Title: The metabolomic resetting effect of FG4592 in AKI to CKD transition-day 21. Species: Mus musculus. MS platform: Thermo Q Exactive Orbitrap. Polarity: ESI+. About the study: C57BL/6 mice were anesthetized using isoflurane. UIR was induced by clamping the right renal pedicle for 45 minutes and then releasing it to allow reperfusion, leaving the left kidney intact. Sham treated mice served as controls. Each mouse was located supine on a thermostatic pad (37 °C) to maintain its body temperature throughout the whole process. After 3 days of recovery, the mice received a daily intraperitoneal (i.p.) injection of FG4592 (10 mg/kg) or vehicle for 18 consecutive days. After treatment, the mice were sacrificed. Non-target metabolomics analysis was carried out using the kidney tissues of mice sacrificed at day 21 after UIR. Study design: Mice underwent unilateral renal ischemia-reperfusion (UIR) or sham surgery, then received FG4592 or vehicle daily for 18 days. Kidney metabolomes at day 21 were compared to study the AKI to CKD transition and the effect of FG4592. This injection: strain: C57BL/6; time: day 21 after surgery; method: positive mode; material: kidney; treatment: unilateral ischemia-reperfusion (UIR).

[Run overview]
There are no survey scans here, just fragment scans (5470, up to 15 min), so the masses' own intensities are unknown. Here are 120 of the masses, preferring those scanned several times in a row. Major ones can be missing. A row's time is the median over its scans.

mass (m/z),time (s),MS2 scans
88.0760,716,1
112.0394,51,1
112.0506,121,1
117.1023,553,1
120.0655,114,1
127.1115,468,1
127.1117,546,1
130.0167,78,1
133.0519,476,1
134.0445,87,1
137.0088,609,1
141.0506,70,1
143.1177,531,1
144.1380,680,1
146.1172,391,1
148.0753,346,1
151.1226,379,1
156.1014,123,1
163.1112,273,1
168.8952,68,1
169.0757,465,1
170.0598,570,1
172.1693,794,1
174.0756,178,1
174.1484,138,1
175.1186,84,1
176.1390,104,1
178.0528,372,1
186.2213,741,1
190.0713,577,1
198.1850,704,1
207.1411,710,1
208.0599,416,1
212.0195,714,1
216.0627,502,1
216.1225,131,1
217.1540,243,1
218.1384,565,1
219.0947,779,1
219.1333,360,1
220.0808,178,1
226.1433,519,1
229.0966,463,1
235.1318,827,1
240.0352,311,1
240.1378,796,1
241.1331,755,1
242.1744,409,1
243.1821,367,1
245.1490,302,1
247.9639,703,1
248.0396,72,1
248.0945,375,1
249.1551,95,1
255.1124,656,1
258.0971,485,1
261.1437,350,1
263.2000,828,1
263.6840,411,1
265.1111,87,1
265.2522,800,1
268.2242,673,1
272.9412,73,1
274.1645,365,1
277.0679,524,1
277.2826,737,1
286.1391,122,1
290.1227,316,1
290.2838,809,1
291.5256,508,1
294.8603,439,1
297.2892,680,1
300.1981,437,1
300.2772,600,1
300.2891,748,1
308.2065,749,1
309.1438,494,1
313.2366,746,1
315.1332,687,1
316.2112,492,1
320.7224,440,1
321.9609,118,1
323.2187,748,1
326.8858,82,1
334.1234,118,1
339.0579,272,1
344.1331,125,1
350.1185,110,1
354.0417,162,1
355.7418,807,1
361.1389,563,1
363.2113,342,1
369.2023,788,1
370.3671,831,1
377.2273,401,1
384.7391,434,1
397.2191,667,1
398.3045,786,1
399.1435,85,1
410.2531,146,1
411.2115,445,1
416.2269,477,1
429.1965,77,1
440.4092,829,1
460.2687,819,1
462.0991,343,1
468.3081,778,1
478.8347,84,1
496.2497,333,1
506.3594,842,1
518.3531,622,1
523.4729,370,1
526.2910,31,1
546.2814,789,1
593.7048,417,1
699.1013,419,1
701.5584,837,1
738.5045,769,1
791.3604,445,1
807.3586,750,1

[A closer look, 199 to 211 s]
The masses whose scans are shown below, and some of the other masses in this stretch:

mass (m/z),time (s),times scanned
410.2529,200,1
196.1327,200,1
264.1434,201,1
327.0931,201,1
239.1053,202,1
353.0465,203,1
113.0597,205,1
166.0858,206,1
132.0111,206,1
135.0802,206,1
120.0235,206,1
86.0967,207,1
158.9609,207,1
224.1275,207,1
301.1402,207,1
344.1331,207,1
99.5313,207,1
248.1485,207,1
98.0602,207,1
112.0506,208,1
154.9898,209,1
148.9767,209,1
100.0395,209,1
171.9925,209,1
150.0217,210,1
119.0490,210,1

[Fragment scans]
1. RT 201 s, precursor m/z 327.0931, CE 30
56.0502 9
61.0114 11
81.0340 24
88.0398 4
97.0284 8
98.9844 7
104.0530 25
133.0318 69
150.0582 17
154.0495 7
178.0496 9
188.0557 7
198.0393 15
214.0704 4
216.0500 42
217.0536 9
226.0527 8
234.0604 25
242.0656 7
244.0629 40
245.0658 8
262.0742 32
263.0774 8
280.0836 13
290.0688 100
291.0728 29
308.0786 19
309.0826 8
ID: Likely formula C11H19NO8S ([M+H]+, ion C11H20NO8S+). What was isolated is the M+1 isotope of that ion. (p = 0.90)

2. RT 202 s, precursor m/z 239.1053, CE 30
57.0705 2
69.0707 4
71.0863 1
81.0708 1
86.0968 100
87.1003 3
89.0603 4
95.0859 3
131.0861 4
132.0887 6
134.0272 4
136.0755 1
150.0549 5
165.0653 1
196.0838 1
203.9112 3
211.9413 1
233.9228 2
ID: Likely formula C8H18N2O4S ([M+H]+, ion C8H19N2O4S+). (p = 0.95). Class: Carboxylic acids and derivatives.
Peak formulas, by exact mass:
  134.0272: C4H8NO2S+
  86.0968: C5H12N+

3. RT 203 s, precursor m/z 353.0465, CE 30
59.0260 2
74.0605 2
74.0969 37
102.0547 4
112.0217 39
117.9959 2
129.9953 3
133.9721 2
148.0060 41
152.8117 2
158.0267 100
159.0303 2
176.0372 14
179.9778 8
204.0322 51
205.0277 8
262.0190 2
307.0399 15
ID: Likely formula C11H16N2O7S2 ([M+H]+, ion C11H17N2O7S2+). (p = 0.84). Class: Carboxylic acids and derivatives.
Peak formulas, by exact mass:
  205.0277: C6H9N2O4S+
  204.0322: C7H10NO4S+
  179.9778: C4H6NO3S2+
  176.0372: C6H10NO3S+
  158.0267: C6H8NO2S+
  148.0060: C4H6NO3S+
  112.0217: C5H6NS+
  74.0969: C4H12N+

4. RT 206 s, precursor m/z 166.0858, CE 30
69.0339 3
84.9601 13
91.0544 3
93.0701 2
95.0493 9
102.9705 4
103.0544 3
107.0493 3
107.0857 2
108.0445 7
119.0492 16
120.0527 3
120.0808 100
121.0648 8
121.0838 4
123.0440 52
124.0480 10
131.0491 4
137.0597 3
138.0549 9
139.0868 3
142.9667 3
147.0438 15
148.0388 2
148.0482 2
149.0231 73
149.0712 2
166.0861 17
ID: Likely Phenylalanine, NC(Cc1ccccc1)C(=O)O (C9H11NO2, [M+H]+). (p = 0.82).
Peak formulas, by exact mass:
  166.0861: C9H12NO2+ (precursor)
  138.0549: C7H8NO2+ loss of C2H4
  123.0440: C7H7O2+ loss of C2H5N
  121.0648: C8H9O+ loss of CH3NO
  120.0808: C8H10N+ phenylalanine immonium
  119.0492: C8H7O+ loss of CH5NO
  108.0445: C6H6NO+ loss of C3H6O
  95.0493: C6H7O+ loss of C3H5NO
Ranked candidates for C9H11NO2 [M+H]+:
  Phenylalanine, NC(Cc1ccccc1)C(=O)O, p=0.82
  none of these, p=0.18

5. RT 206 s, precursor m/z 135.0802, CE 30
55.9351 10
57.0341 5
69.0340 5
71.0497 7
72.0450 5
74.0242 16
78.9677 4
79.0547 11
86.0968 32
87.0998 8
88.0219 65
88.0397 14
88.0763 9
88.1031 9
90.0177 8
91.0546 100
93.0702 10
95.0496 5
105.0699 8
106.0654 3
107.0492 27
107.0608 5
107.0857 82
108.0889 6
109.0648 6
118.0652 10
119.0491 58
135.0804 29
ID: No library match. No confident formula. Precursor loses CO to 107.0857. By mass alone: 109.0648 C7H9O+, 107.0857 C8H11+, 107.0492 C7H7O+, 105.0699 C8H9+, 93.0702 C7H9+, 91.0546 C7H7+, 86.0968 C5H12N+, 79.0547 C6H7+, 71.0497 C4H7O+, 69.0340 C4H5O+, 57.0341 C3H5O+. Often a marker: 91.0546 (benzyl or tropylium), 86.0968 (leucine or isoleucine immonium); isomers are possible. The spectrum may be mixed.

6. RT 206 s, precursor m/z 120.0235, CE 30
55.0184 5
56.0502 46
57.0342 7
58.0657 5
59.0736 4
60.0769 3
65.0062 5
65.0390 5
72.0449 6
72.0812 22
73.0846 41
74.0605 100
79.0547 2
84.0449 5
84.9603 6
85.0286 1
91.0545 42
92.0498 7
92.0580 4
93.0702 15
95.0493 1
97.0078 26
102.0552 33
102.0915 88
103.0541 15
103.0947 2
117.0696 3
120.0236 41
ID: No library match. No confident formula. By mass alone: 84.0449 C4H6NO+, 72.0449 C3H6NO+, 57.0342 C3H5O+, 56.0502 C3H6N+. The spectrum may be mixed.

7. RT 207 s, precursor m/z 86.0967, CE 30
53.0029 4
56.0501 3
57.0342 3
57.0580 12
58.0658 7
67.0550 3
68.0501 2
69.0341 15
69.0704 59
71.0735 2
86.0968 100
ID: Likely formula C5H11N ([M+H]+, ion C5H12N+). (p = 0.80).
Peak formulas, by exact mass:
  86.0968: C5H12N+ (precursor)
  69.0704: C5H9+ loss of NH3
  58.0658: C3H8N+ loss of C2H4
  56.0501: C3H6N+ loss of C2H6

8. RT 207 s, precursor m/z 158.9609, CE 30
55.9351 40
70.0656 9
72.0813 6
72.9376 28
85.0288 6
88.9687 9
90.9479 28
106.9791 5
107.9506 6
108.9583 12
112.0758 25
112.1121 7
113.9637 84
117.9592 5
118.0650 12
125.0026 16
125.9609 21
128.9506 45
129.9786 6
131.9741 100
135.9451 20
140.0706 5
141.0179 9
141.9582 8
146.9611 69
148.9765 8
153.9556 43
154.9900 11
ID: Likely inorganic or metal-containing ion. (p = 0.80)

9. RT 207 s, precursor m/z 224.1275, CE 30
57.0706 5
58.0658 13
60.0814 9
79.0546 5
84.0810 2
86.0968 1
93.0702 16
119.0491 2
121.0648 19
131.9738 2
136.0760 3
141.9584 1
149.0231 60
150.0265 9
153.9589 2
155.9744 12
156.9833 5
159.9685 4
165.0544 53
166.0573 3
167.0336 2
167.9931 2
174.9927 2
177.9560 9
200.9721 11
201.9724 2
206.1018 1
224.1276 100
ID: Tentative composition C12H18NO3+. (p = 0.55).
Peak formulas, by exact mass:
  224.1276: C12H18NO3+ (precursor)
  165.0544: C9H9O3+ loss of C3H9N
  136.0760: C8H10NO+ loss of C4H8O2
  121.0648: C8H9O+
  93.0702: C7H9+
  79.0546: C6H7+
  60.0814: C3H10N+
  58.0658: C3H8N+
  57.0706: C4H9+

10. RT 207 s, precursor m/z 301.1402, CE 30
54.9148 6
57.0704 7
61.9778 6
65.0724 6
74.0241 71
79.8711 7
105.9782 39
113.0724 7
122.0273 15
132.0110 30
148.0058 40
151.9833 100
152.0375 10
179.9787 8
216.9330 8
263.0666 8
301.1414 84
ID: Composition C16H22NaO4+; not identified further. This scan alone may not settle the call. Much of the strong signal is not assigned to this ion.

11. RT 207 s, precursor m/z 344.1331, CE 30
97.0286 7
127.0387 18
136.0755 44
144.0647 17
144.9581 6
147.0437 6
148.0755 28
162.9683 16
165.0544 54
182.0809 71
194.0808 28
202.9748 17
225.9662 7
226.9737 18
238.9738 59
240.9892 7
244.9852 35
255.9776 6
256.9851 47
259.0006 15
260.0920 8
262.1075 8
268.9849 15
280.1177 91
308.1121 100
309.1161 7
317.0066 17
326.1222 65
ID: Likely formula C15H21NO8 ([M+H]+, ion C15H22NO8+). (p = 0.99). Class: Carboxylic acids and derivatives.
Peak formulas, by exact mass:
  308.1121: C15H18NO6+ loss of 2 H2O
  280.1177: C14H18NO5+ loss of CH2O2 + H2O
  262.1075: C14H16NO4+
  260.0920: C14H14NO4+
  194.0808: C10H12NO3+
  182.0809: C9H12NO3+
  165.0544: C9H9O3+
  148.0755: C9H10NO+
  147.0437: C9H7O2+
  144.0647: C6H10NO3+
  136.0755: C8H10NO+
  127.0387: C6H7O3+
  97.0286: C5H5O2+
Ranked candidates for C15H21NO8 [M+H]+:
  N-(1-deoxy-fructopyranos-1-yl)-tyrosine betaine, O=C(O)C(Cc1ccc(O)cc1)NCC1(O)OCC(O)C(O)C1O, p=0.07
  N-Fructosyl tyrosine, O=C(O)C(Cc1ccc(O)cc1)NCC1(O)OC(CO)C(O)C1O, p=0.05
  none of these, p=0.88

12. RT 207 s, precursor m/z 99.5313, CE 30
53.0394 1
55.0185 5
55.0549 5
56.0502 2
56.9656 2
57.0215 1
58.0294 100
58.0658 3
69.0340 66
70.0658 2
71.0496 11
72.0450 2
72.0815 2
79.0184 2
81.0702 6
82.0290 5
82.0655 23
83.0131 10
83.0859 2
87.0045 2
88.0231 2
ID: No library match. No confident formula. The spectrum may be mixed.

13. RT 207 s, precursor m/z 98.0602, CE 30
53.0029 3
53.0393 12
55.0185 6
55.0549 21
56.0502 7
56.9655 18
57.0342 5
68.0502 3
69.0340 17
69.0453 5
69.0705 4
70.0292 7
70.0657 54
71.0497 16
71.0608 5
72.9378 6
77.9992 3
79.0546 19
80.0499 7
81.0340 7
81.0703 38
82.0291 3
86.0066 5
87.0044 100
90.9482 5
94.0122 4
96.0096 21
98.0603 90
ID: Tentative composition C5H8NO+. May be an in-source fragment. The spectrum may be mixed.

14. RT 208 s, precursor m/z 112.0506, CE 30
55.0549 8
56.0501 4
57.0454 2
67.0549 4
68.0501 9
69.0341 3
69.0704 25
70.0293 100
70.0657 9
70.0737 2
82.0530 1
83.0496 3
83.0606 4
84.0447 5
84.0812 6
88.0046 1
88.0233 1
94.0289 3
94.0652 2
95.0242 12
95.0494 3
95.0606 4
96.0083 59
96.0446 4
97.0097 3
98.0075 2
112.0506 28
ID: Likely formula C4H5N3O ([M+H]+, ion C4H6N3O+). (p = 0.97).
Peak formulas, by exact mass:
  112.0506: C4H6N3O+ (precursor)
  95.0242: C4H3N2O+ loss of NH3
  70.0293: C3H4NO+ loss of CH2N2
Ranked candidates for C4H5N3O [M+H]+:
  Isocytosine, Nc1nc(=O)cc[nH]1, p=0.20
  4-amino-5H-pyrimidin-2-one, NC1=NC(=O)N=CC1, p=0.06
  none of these, p=0.74

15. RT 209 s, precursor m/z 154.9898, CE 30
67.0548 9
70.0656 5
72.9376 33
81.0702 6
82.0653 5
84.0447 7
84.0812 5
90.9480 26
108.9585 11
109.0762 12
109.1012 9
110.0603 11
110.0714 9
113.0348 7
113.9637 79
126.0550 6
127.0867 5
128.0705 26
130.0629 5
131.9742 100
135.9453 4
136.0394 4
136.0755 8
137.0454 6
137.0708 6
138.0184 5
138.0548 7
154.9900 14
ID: Likely inorganic or metal-containing ion. This scan alone may not settle the call. (p = 0.78)

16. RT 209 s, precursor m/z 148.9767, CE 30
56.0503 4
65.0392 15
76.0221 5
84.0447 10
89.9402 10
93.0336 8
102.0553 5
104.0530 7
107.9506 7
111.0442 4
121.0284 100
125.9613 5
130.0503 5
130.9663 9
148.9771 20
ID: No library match. No confident formula. The spectrum may be mixed.

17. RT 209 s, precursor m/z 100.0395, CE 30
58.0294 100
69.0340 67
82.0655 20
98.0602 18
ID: Tentative composition C4H6NO2+. The spectrum may be mixed.

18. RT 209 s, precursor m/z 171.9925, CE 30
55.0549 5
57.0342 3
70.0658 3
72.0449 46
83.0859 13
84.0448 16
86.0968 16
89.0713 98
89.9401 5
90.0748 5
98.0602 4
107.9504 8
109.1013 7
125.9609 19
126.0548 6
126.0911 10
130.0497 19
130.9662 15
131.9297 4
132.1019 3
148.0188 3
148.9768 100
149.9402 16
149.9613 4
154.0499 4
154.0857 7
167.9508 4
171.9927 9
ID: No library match. No confident formula. The spectrum may be mixed.

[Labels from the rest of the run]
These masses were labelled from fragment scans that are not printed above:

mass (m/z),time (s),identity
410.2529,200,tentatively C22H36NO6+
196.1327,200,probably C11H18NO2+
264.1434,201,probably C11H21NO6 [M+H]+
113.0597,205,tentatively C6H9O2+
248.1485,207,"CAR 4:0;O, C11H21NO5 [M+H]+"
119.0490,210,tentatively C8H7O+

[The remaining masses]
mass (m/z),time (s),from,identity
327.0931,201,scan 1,perhaps an isotope peak of C11H20NO8S+
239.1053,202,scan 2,probably C8H18N2O4S [M+H]+
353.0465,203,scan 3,probably C11H16N2O7S2 [M+H]+
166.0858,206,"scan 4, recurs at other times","likely Phenylalanine, C9H11NO2 [M+H]+ (perhaps background, or a peak's tail)"
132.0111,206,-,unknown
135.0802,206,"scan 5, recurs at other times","unknown (perhaps background, or a peak's tail)"
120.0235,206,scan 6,unknown
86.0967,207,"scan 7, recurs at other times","probably C5H11N [M+H]+ (perhaps background, or a peak's tail)"
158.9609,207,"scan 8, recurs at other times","probably an inorganic or metal-containing ion (perhaps background, or a peak's tail)"
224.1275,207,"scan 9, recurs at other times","tentatively C12H18NO3+ (perhaps background, or a peak's tail)"
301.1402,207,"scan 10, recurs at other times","probably C16H22NaO4+ (the spectrum may be mixed) (perhaps background, or a peak's tail)"
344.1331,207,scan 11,probably C15H21NO8 [M+H]+
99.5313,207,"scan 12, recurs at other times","unknown (perhaps background, or a peak's tail)"
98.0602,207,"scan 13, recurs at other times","tentatively C5H8NO+ (the spectrum may be mixed) (perhaps background, or a peak's tail)"
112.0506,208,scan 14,probably C4H5N3O [M+H]+
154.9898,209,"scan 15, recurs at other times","probably an inorganic or metal-containing ion (perhaps background, or a peak's tail)"
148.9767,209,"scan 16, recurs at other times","unknown (perhaps background, or a peak's tail)"
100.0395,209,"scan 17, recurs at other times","tentatively C4H6NO2+ (the spectrum may be mixed) (perhaps background, or a peak's tail)"
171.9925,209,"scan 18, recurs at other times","unknown (perhaps background, or a peak's tail)"
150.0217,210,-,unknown